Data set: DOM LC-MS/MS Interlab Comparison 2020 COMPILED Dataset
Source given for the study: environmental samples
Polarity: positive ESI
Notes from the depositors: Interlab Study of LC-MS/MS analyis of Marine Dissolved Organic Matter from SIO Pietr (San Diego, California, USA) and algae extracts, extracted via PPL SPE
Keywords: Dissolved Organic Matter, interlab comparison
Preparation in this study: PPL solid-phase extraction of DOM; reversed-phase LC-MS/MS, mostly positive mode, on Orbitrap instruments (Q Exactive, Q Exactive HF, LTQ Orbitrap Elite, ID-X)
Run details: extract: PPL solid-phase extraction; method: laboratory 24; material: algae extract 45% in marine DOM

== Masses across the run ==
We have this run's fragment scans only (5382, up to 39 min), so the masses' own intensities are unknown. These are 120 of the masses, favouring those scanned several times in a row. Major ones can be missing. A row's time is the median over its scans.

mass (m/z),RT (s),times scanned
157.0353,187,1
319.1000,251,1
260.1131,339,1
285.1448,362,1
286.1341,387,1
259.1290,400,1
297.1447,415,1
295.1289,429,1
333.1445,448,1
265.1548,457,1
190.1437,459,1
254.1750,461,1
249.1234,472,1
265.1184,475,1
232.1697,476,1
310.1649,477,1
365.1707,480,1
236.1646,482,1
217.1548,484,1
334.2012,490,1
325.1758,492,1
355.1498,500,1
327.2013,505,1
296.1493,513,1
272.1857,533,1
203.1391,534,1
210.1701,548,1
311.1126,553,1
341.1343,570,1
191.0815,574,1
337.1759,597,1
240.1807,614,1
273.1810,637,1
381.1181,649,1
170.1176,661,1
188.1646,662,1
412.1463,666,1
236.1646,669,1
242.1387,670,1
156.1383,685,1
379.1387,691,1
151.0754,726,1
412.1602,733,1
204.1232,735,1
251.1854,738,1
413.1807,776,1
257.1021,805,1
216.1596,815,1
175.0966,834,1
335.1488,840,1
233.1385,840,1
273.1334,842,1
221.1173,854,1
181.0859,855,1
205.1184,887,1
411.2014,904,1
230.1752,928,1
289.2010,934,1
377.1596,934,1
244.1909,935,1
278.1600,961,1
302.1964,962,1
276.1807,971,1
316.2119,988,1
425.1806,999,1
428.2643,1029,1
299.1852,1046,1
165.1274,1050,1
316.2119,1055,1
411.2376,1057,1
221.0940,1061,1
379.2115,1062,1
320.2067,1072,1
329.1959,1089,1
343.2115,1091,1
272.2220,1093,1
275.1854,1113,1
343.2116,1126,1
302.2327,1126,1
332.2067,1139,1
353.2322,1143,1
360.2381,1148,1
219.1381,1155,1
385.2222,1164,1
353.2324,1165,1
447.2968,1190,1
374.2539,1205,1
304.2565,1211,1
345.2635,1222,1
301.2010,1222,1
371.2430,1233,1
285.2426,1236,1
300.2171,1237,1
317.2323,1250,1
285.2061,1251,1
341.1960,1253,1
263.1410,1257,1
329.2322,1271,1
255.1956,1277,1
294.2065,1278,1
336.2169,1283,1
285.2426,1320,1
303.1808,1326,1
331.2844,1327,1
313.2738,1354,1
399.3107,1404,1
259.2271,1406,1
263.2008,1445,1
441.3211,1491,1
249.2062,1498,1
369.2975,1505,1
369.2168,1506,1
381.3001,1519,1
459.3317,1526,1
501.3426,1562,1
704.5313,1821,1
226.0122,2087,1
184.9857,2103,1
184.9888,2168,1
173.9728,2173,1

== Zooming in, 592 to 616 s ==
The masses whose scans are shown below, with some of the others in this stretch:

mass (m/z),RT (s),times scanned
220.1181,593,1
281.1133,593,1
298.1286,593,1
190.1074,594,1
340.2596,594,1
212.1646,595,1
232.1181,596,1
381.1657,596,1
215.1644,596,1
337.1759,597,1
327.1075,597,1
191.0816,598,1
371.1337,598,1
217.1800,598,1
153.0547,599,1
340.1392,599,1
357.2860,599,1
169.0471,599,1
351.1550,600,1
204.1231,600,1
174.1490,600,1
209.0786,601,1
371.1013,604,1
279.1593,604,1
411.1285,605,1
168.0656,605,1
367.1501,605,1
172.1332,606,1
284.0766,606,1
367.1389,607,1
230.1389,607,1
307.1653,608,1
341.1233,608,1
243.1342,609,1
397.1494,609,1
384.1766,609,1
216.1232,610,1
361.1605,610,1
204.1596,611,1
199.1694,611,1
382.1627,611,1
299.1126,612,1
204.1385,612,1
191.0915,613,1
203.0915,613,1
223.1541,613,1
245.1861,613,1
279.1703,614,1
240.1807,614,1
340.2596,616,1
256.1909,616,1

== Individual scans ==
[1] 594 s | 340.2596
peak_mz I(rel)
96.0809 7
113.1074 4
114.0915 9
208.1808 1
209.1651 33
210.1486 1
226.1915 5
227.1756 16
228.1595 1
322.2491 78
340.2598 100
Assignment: Likely O=C1CCCCCNC(=O)CCCCCNC(=O)CCCCCN1 (C18H33N3O3, [M+H]+). (p = 0.74). Class: Lactams.
Annotated peaks: 340.2598 = precursor; 322.2491 = C18H32N3O2+; 227.1756 = C12H23N2O2+; 226.1915 = C12H24N3O+; 209.1651 = C12H21N2O+; 114.0915 = C6H12NO+; 113.1074 = C6H13N2+; 96.0809 = C6H10N+
Candidates for C18H33N3O3 [M+H]+, with the chance of each: 0.74 O=C1CCCCCNC(=O)CCCCCNC(=O)CCCCCN1; 0.26 something else

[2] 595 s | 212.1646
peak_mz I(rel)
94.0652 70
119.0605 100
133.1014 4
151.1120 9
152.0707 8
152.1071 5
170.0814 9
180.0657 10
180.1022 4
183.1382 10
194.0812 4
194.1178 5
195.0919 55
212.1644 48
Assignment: Tentative composition C12H22NO2+.

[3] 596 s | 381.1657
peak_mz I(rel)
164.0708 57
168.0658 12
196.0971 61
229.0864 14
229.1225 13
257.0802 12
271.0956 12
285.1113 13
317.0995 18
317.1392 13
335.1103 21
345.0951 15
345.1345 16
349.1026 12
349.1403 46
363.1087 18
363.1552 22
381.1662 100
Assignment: C18H25N2O7+; most likely C18H24N2O7 as [M+H]+. No structure assigned. This scan alone may not settle the call. (p = 0.80).
Annotated peaks: 381.1662 = precursor; 363.1552 = C18H23N2O6+; 349.1403 = C17H21N2O6+; 257.0802 = C15H13O4+; 229.1225 = C15H17O2+; 229.0864 = C14H13O3+; 196.0971 = C10H14NO3+; 168.0658 = C8H10NO3+; 164.0708 = C9H10NO2+

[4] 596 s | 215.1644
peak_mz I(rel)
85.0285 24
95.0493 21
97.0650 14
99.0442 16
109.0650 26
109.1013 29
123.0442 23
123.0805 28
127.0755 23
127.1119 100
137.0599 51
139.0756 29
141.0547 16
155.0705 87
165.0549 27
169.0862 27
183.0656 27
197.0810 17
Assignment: C12H23O3+; most likely C12H22O3 as [M+H]+. No structure assigned.

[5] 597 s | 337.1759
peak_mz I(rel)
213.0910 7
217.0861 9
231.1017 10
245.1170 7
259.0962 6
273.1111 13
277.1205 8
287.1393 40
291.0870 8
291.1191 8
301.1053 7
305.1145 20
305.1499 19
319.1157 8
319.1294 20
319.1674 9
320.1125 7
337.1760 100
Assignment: Tentative composition C17H25N2O5+. The call may need more than this one scan. (p = 0.75).
Annotated peaks: 337.1760 = precursor; 305.1499 = C16H21N2O4+; 287.1393 = C16H19N2O3+; 259.0962 = C15H15O4+; 245.1170 = C15H17O3+; 231.1017 = C14H15O3+; 217.0861 = C13H13O3+; 213.0910 = C14H13O2+

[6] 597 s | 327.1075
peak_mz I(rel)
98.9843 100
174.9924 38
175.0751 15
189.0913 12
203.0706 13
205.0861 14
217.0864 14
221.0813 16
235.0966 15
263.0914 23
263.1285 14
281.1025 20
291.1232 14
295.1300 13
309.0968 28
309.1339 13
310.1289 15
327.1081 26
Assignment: C15H19O8+; most likely C15H18O8 as [M+H]+. No structure assigned. (p = 0.79).
Annotated peaks: 327.1081 = precursor; 309.0968 = C15H17O7+; 281.1025 = C14H17O6+; 263.0914 = C14H15O5+; 235.0966 = C13H15O4+; 221.0813 = C12H13O4+; 217.0864 = C13H13O3+; 205.0861 = C12H13O3+; 203.0706 = C12H11O3+; 189.0913 = C12H13O2+; 175.0751 = C11H11O2+

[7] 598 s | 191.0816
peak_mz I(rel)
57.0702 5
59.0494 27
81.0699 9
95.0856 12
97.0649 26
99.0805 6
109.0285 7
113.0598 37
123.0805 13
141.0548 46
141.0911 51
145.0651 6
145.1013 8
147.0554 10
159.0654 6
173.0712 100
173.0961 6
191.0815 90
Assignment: C10H11N2O2+; most likely C10H10N2O2 as [M+H]+. No structure assigned. (p = 0.86).
Annotated peaks: 191.0815 = precursor; 173.0712 = C10H9N2O+; 147.0554 = C8H7N2O+; 123.0805 = C8H11O+; 113.0598 = C6H9O2+; 109.0285 = C6H5O2+; 97.0649 = C6H9O+; 95.0856 = C7H11+; 81.0699 = C6H9+; 59.0494 = C3H7O+

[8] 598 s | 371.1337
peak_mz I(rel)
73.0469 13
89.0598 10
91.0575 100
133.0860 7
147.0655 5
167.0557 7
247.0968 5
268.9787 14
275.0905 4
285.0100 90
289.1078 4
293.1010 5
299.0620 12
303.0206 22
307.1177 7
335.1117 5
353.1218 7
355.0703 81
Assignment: C17H23O9+; most likely C17H22O9 as [M+H]+. No structure assigned. Much of the strong signal is not assigned to this ion.

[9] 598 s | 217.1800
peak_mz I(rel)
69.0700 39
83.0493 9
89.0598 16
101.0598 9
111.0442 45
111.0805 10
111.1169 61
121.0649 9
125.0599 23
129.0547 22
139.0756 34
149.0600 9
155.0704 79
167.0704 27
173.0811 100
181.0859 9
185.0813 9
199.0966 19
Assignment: C12H25O3+; most likely C12H24O3 as [M+H]+. No structure assigned. Much of the strong signal is not assigned to this ion.

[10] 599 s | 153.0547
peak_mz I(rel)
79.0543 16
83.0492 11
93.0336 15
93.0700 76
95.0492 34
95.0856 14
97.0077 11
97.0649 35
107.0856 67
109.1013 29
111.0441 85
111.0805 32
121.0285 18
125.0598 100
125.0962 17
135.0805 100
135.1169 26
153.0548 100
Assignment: Ion formula C8H9O3+; adduct and structure open. (p = 1.00).
Annotated peaks: 153.0548 = precursor; 125.0598 = C7H9O2+; 121.0285 = C7H5O2+; 111.0441 = C6H7O2+; 97.0649 = C6H9O+; 95.0492 = C6H7O+; 93.0336 = C6H5O+; 83.0492 = C5H7O+; 79.0543 = C6H7+

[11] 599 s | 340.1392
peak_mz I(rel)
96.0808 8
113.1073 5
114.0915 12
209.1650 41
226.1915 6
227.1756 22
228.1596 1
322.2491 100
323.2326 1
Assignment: Tentative composition C16H22NO7+. Another ion of the same compound would help confirm this. Much of the strong signal is not assigned to this ion.

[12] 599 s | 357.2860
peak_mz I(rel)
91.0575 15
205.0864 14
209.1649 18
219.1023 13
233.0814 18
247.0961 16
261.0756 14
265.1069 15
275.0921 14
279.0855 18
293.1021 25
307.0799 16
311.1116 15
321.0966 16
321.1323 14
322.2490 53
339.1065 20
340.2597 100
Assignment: Elutes with scan 1, and the two masses fit one molecule, C18H33N3O3, as [M+H]+ there and [M+NH4]+ here. Without that clue: Precursor loses NH3 to 340.2597, H2O + NH3 to 322.2490. Candidate ion formulas, none certain: C18H37N4O3+, score 0.72. Top candidate: [M+H]+ of C18H36N4O3. If C18H37N4O3+: assigned product ions: 340.2597 C18H34N3O3+, 322.2490 C18H32N3O2+, 209.1649 C12H21N2O+.

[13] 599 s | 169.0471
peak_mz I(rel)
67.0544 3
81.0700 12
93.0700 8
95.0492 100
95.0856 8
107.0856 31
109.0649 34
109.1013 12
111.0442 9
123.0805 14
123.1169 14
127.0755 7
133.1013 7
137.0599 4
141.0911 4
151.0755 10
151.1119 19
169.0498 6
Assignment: Tentative composition C6H10NaO4+. The call may need more than this one scan. Much of the strong signal is not assigned to this ion.

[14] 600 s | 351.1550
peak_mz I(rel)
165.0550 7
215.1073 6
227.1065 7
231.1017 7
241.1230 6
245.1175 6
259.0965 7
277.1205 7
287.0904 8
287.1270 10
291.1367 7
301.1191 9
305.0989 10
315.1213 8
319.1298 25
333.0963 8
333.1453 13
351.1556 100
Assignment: Tentative composition C17H23N2O6+. This scan alone may not settle the call. (p = 0.80).
Annotated peaks: 351.1556 = precursor; 333.1453 = C17H21N2O5+; 319.1298 = C16H19N2O5+; 301.1191 = C16H17N2O4+; 259.0965 = C15H15O4+; 245.1175 = C15H17O3+; 241.1230 = C16H17O2+; 231.1017 = C14H15O3+; 227.1065 = C15H15O2+; 215.1073 = C14H15O2+; 165.0550 = C9H9O3+

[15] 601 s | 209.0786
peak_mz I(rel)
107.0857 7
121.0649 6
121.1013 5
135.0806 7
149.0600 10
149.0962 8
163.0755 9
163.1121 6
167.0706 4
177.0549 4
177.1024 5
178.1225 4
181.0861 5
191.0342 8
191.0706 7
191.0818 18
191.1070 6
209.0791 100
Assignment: Tentative composition C9H14NaO4+. This scan alone may not settle the call.

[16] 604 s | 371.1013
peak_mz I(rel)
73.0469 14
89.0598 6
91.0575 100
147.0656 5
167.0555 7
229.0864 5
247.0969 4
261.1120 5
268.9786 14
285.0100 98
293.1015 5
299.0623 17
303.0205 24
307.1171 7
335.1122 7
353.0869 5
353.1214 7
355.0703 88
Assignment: Reads as siloxane background ion. (p = 0.55)

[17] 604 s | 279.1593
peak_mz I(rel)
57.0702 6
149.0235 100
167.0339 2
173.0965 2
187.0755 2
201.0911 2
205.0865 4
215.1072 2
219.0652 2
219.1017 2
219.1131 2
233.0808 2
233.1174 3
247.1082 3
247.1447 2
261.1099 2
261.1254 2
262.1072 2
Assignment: [M+H]+ of C16H22O4; a weak lead is Dibutyl phthalate, CCCCOC(=O)c1ccccc1C(=O)OCCCC or something close to it. (p = 0.56). Class: Benzene and substituted derivatives.
Annotated peaks: 149.0235 = C8H5O3+; 57.0702 = C4H9+

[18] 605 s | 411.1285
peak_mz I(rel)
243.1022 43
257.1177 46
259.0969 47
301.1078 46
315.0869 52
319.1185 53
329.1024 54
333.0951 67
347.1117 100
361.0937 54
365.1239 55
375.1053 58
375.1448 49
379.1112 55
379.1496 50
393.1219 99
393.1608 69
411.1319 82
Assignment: Tentative composition C19H23O10+. (p = 0.67).
Annotated peaks: 411.1319 = precursor; 365.1239 = C18H21O8+; 329.1024 = C18H17O6+; 319.1185 = C17H19O6+; 315.0869 = C17H15O6+; 301.1078 = C17H17O5+; 259.0969 = C15H15O4+; 257.1177 = C16H17O3+; 243.1022 = C15H15O3+

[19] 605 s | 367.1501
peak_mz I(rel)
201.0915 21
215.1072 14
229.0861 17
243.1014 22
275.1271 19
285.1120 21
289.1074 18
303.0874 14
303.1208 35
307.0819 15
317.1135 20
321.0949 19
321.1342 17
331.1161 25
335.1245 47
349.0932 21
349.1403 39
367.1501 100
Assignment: Tentative composition C17H23N2O7+. Another ion of the same compound would help confirm this. (p = 0.56).
Annotated peaks: 367.1501 = precursor; 349.1403 = C17H21N2O6+; 335.1245 = C16H19N2O6+; 317.1135 = C16H17N2O5+; 307.0819 = C15H15O7+; 303.0874 = C16H15O6+; 289.1074 = C16H17O5+; 243.1014 = C15H15O3+; 229.0861 = C14H13O3+; 215.1072 = C14H15O2+; 201.0915 = C13H13O2+

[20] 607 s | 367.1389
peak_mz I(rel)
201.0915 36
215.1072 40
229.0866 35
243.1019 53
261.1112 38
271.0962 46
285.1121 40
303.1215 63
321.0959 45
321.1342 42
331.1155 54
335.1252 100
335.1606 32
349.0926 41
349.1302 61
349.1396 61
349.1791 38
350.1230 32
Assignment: C18H23O8+; most likely C18H22O8 as [M+H]+. No structure assigned. (p = 0.94).
Annotated peaks: 321.1342 = C17H21O6+; 285.1121 = C17H17O4+; 271.0962 = C16H15O4+; 243.1019 = C15H15O3+; 229.0866 = C14H13O3+; 215.1072 = C14H15O2+; 201.0915 = C13H13O2+

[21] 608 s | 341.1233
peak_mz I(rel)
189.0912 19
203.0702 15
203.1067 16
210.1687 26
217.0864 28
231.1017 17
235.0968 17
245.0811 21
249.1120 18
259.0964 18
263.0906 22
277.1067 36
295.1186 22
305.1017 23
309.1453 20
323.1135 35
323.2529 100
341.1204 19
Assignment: Tentative composition C16H21O8+. This scan alone may not settle the call. (p = 0.76).
Annotated peaks: 341.1204 = precursor; 323.1135 = C16H19O7+; 305.1017 = C16H17O6+; 295.1186 = C15H19O6+; 277.1067 = C15H17O5+; 259.0964 = C15H15O4+; 249.1120 = C14H17O4+; 245.0811 = C14H13O4+; 235.0968 = C13H15O4+; 231.1017 = C14H15O3+; 217.0864 = C13H13O3+; 203.1067 = C13H15O2+; 203.0702 = C12H11O3+; 189.0912 = C12H13O2+

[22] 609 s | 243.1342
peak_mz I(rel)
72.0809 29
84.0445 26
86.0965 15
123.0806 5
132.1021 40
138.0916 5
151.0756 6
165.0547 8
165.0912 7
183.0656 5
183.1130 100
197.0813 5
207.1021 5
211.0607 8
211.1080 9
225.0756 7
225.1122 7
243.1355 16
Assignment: C11H19N2O4+; most likely C11H18N2O4 as [M+H]+. No structure assigned. (p = 0.70). Class: Carboxylic acids and derivatives.
Annotated peaks: 243.1355 = precursor; 211.1080 = C10H15N2O3+; 197.0813 = C10H13O4+; 183.1130 = C9H15N2O2+; 183.0656 = C9H11O4+; 165.0912 = C10H13O2+; 165.0547 = C9H9O3+; 151.0756 = C9H11O2+; 138.0916 = C8H12NO+; 132.1021 = C6H14NO2+; 123.0806 = C8H11O+; 86.0965 = C5H12N+; 84.0445 = C4H6NO+; 72.0809 = C4H10N+

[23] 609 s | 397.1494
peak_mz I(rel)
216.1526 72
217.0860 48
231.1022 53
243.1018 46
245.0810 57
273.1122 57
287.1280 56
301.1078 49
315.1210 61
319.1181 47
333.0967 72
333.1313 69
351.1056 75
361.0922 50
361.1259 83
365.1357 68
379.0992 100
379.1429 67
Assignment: C19H25O9+; most likely C19H24O9 as [M+H]+. No structure assigned. (p = 0.96).
Annotated peaks: 333.0967 = C17H17O7+; 319.1181 = C17H19O6+; 301.1078 = C17H17O5+; 287.1280 = C17H19O4+; 273.1122 = C16H17O4+; 245.0810 = C14H13O4+; 243.1018 = C15H15O3+; 231.1022 = C14H15O3+; 217.0860 = C13H13O3+

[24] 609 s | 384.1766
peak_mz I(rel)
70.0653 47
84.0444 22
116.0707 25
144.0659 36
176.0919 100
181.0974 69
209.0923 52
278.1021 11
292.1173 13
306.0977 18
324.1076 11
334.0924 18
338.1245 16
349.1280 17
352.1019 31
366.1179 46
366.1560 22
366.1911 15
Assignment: Tentative composition C17H26N3O7+. (p = 0.54).
Annotated peaks: 338.1245 = C16H20NO7+; 324.1076 = C15H18NO7+; 306.0977 = C15H16NO6+; 292.1173 = C15H18NO5+; 278.1021 = C14H16NO5+; 209.0923 = C10H13N2O3+; 181.0974 = C9H13N2O2+; 176.0919 = C7H14NO4+; 144.0659 = C6H10NO3+; 116.0707 = C5H10NO2+; 84.0444 = C4H6NO+; 70.0653 = C4H8N+

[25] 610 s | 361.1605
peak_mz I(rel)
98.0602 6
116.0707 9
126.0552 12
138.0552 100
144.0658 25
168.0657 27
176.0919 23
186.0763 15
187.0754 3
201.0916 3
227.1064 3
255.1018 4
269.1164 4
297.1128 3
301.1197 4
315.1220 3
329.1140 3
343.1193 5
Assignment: Tentative composition C15H25N2O8+. (p = 0.62).
Annotated peaks: 186.0763 = C8H12NO4+; 176.0919 = C7H14NO4+; 168.0657 = C8H10NO3+; 144.0658 = C6H10NO3+; 138.0552 = C7H8NO2+; 126.0552 = C6H8NO2+; 116.0707 = C5H10NO2+; 98.0602 = C5H8NO+
Candidates, with the chance of each: 0.09 COC(=O)C(C)NC(=O)C(C)OC1C(O)C2COC(O2)C1NC(C)=O as [M+H]+ (in silico); 0.04 COC(=O)C(C)NC(=O)C(C)OC1C(O)C(CO)OC(O)C1NC(C)=O as [M+H-H2O]+ (in silico); 0.87 something else

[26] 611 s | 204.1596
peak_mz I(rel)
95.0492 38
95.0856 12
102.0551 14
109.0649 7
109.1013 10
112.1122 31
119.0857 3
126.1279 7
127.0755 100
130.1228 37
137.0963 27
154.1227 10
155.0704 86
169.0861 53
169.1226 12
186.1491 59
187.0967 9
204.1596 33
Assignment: C10H22NO3+; most likely C10H21NO3 as [M+H]+. No structure assigned. (p = 0.86).
Annotated peaks: 204.1596 = precursor; 186.1491 = C10H20NO2+; 169.1226 = C10H17O2+; 154.1227 = C9H16NO+; 137.0963 = C9H13O+; 130.1228 = C7H16NO+; 127.0755 = C7H11O2+; 126.1279 = C8H16N+; 112.1122 = C7H14N+; 109.1013 = C8H13+; 109.0649 = C7H9O+; 102.0551 = C4H8NO2+; 95.0856 = C7H11+; 95.0492 = C6H7O+

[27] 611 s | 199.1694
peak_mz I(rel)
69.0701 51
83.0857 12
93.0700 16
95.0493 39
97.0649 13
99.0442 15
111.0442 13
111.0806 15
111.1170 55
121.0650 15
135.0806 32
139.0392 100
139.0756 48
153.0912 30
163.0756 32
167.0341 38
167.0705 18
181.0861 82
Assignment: C12H23O2+; most likely C12H22O2 as [M+H]+. No structure assigned. Much of the strong signal is not assigned to this ion.

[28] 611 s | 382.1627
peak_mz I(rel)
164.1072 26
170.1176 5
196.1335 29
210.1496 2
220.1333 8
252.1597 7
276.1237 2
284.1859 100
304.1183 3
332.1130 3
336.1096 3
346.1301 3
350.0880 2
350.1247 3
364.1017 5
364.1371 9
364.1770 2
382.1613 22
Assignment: Precursor loses H3PO4 to 284.1859. Candidate ion formulas, none certain: C15H29NO8P+, score 0.75. If C15H29NO8P+: assigned product ions: 284.1859 C15H26NO4+, 252.1597 C14H22NO3+, 220.1333 C13H18NO2+, 196.1335 C11H18NO2+, 170.1176 C9H16NO2+, 164.1072 C10H14NO+.

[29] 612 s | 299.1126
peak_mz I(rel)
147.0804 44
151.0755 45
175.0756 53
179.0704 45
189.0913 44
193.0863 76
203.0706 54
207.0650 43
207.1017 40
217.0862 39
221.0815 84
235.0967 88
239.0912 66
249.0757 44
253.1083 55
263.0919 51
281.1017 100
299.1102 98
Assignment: C14H19O7+; most likely C14H18O7 as [M+H]+. No structure assigned. (p = 0.85).
Annotated peaks: 299.1102 = precursor; 281.1017 = C14H17O6+; 263.0919 = C14H15O5+; 253.1083 = C13H17O5+; 249.0757 = C13H13O5+; 239.0912 = C12H15O5+; 235.0967 = C13H15O4+; 221.0815 = C12H13O4+; 217.0862 = C13H13O3+; 207.1017 = C12H15O3+; 207.0650 = C11H11O4+; 203.0706 = C12H11O3+; 193.0863 = C11H13O3+; 189.0913 = C12H13O2+; 179.0704 = C10H11O3+; 175.0756 = C11H11O2+; 151.0755 = C9H11O2+; 147.0804 = C10H11O+

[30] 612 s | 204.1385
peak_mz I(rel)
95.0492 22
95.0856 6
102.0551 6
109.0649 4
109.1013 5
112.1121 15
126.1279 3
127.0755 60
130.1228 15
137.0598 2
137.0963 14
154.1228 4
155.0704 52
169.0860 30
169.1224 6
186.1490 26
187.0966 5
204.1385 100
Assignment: Tentative composition C13H18NO+. Another ion of the same compound would help confirm this.

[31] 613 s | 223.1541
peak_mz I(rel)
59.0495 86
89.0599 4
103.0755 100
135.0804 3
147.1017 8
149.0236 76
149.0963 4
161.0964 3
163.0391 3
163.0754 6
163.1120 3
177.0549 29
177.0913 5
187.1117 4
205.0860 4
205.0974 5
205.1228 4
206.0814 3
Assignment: [M+H]+ of C10H22O5; a weak lead is Tetraglyme, COCCOCCOCCOCCOC or something close to it. (p = 0.66).
Annotated peaks: 147.1017 = C7H15O3+; 103.0755 = C5H11O2+; 89.0599 = C4H9O2+; 59.0495 = C3H7O+

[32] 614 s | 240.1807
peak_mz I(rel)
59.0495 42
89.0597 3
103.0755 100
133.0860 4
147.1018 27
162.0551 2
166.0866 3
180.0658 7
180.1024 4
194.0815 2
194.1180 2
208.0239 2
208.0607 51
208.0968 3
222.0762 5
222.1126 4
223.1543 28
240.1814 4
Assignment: Appears at about the same time as scan 31, and the two masses fit one molecule, C10H22O5, as [M+H]+ there and [M+NH4]+ here. Best structure, with high confidence: Tetraglyme, COCCOCCOCCOCCOC (C10H22O5, [M+NH4]+). (p = 0.91). Class: Organooxygen compounds.
Annotated peaks: 240.1814 = precursor; 223.1543 = C10H23O5+; 147.1018 = C7H15O3+ (piece *CCOCCOCCOC); 103.0755 = C5H11O2+ (piece *CCOCCOC); 59.0495 = C3H7O+
Candidates for C10H22O5 [M+NH4]+, with the chance of each: 0.91 Tetraglyme, COCCOCCOCCOCCOC; 0.09 something else

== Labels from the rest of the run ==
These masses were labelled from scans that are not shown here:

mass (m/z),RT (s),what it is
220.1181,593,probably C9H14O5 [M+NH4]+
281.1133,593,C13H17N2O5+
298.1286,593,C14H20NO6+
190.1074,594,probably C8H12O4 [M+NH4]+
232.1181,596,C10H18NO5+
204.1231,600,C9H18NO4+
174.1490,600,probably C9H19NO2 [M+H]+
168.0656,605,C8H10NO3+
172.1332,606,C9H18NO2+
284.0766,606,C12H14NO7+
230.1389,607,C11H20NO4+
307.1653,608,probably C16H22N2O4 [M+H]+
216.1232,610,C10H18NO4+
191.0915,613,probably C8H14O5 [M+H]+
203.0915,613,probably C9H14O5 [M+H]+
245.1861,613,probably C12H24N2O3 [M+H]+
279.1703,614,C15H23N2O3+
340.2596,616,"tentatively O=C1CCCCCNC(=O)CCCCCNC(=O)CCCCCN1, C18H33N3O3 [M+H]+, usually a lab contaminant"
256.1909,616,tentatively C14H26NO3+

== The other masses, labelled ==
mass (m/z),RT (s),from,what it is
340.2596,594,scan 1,"likely O=C1CCCCCNC(=O)CCCCCNC(=O)CCCCCN1, C18H33N3O3 [M+H]+, usually a lab contaminant"
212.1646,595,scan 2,tentatively C12H22NO2+
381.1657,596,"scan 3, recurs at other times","probably C18H24N2O7 [M+H]+ (perhaps background, or a peak's tail)"
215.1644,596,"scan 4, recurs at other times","probably C12H22O3 [M+H]+ (perhaps background, or a peak's tail)"
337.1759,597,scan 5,tentatively C17H25N2O5+
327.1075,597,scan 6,probably C15H18O8 [M+H]+
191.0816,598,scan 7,probably C10H10N2O2 [M+H]+
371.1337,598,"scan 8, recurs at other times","probably C17H22O9 [M+H]+ (the spectrum may be mixed) (perhaps background, or a peak's tail)"
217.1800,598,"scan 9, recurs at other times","probably C12H24O3 [M+H]+ (the spectrum may be mixed) (perhaps background, or a peak's tail)"
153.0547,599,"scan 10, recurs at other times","C8H9O3+ (perhaps background, or a peak's tail)"
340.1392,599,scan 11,tentatively C16H22NO7+ (the spectrum may be mixed)
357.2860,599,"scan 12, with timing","probably [M+NH4]+ of the molecule that gives 340.2596 (likely O=C1CCCCCNC(=O)CCCCCNC(=O)CCCCCN1), usually a lab contaminant"
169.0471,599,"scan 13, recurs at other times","tentatively C6H10NaO4+ (the spectrum may be mixed) (perhaps background, or a peak's tail)"
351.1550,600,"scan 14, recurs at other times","tentatively C17H23N2O6+ (perhaps background, or a peak's tail)"
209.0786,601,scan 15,tentatively C9H14NaO4+
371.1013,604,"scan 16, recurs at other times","probably a siloxane background ion (perhaps background, or a peak's tail)"
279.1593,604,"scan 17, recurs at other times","tentatively Dibutyl phthalate or an isomer, C16H22O4 [M+H]+, usually a lab contaminant (perhaps background, or a peak's tail)"
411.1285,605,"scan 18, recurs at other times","tentatively C19H23O10+ (perhaps background, or a peak's tail)"
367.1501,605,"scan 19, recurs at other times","tentatively C17H23N2O7+ (perhaps background, or a peak's tail)"
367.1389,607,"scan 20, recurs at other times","probably C18H22O8 [M+H]+ (perhaps background, or a peak's tail)"
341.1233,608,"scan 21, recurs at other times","tentatively C16H21O8+ (perhaps background, or a peak's tail)"
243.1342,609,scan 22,probably C11H18N2O4 [M+H]+
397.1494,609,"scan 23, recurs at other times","probably C19H24O9 [M+H]+ (perhaps background, or a peak's tail)"
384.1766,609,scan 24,tentatively C17H26N3O7+
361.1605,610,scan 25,tentatively C15H25N2O8+
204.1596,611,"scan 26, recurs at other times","probably C10H21NO3 [M+H]+ (perhaps background, or a peak's tail)"
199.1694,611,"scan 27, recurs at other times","probably C12H22O2 [M+H]+ (the spectrum may be mixed) (perhaps background, or a peak's tail)"
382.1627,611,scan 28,unknown
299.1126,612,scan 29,probably C14H18O7 [M+H]+
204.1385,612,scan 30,tentatively C13H18NO+
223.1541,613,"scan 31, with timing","probably [M+H]+ of the molecule that gives 240.1807 (Tetraglyme), usually a lab contaminant"
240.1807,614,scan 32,"Tetraglyme, C10H22O5 [M+NH4]+, usually a lab contaminant"

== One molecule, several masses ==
- At 594 s, 2 masses probably come from one molecule, likely O=C1CCCCCNC(=O)CCCCCNC(=O)CCCCCN1 (C18H33N3O3), usually a lab contaminant: 340.2596 [M+H]+ and 357.2860 [M+NH4]+.
- At 614 s, 2 masses probably come from one molecule, Tetraglyme (C10H22O5), usually a lab contaminant: 240.1807 [M+NH4]+ and 223.1541 [M+H]+.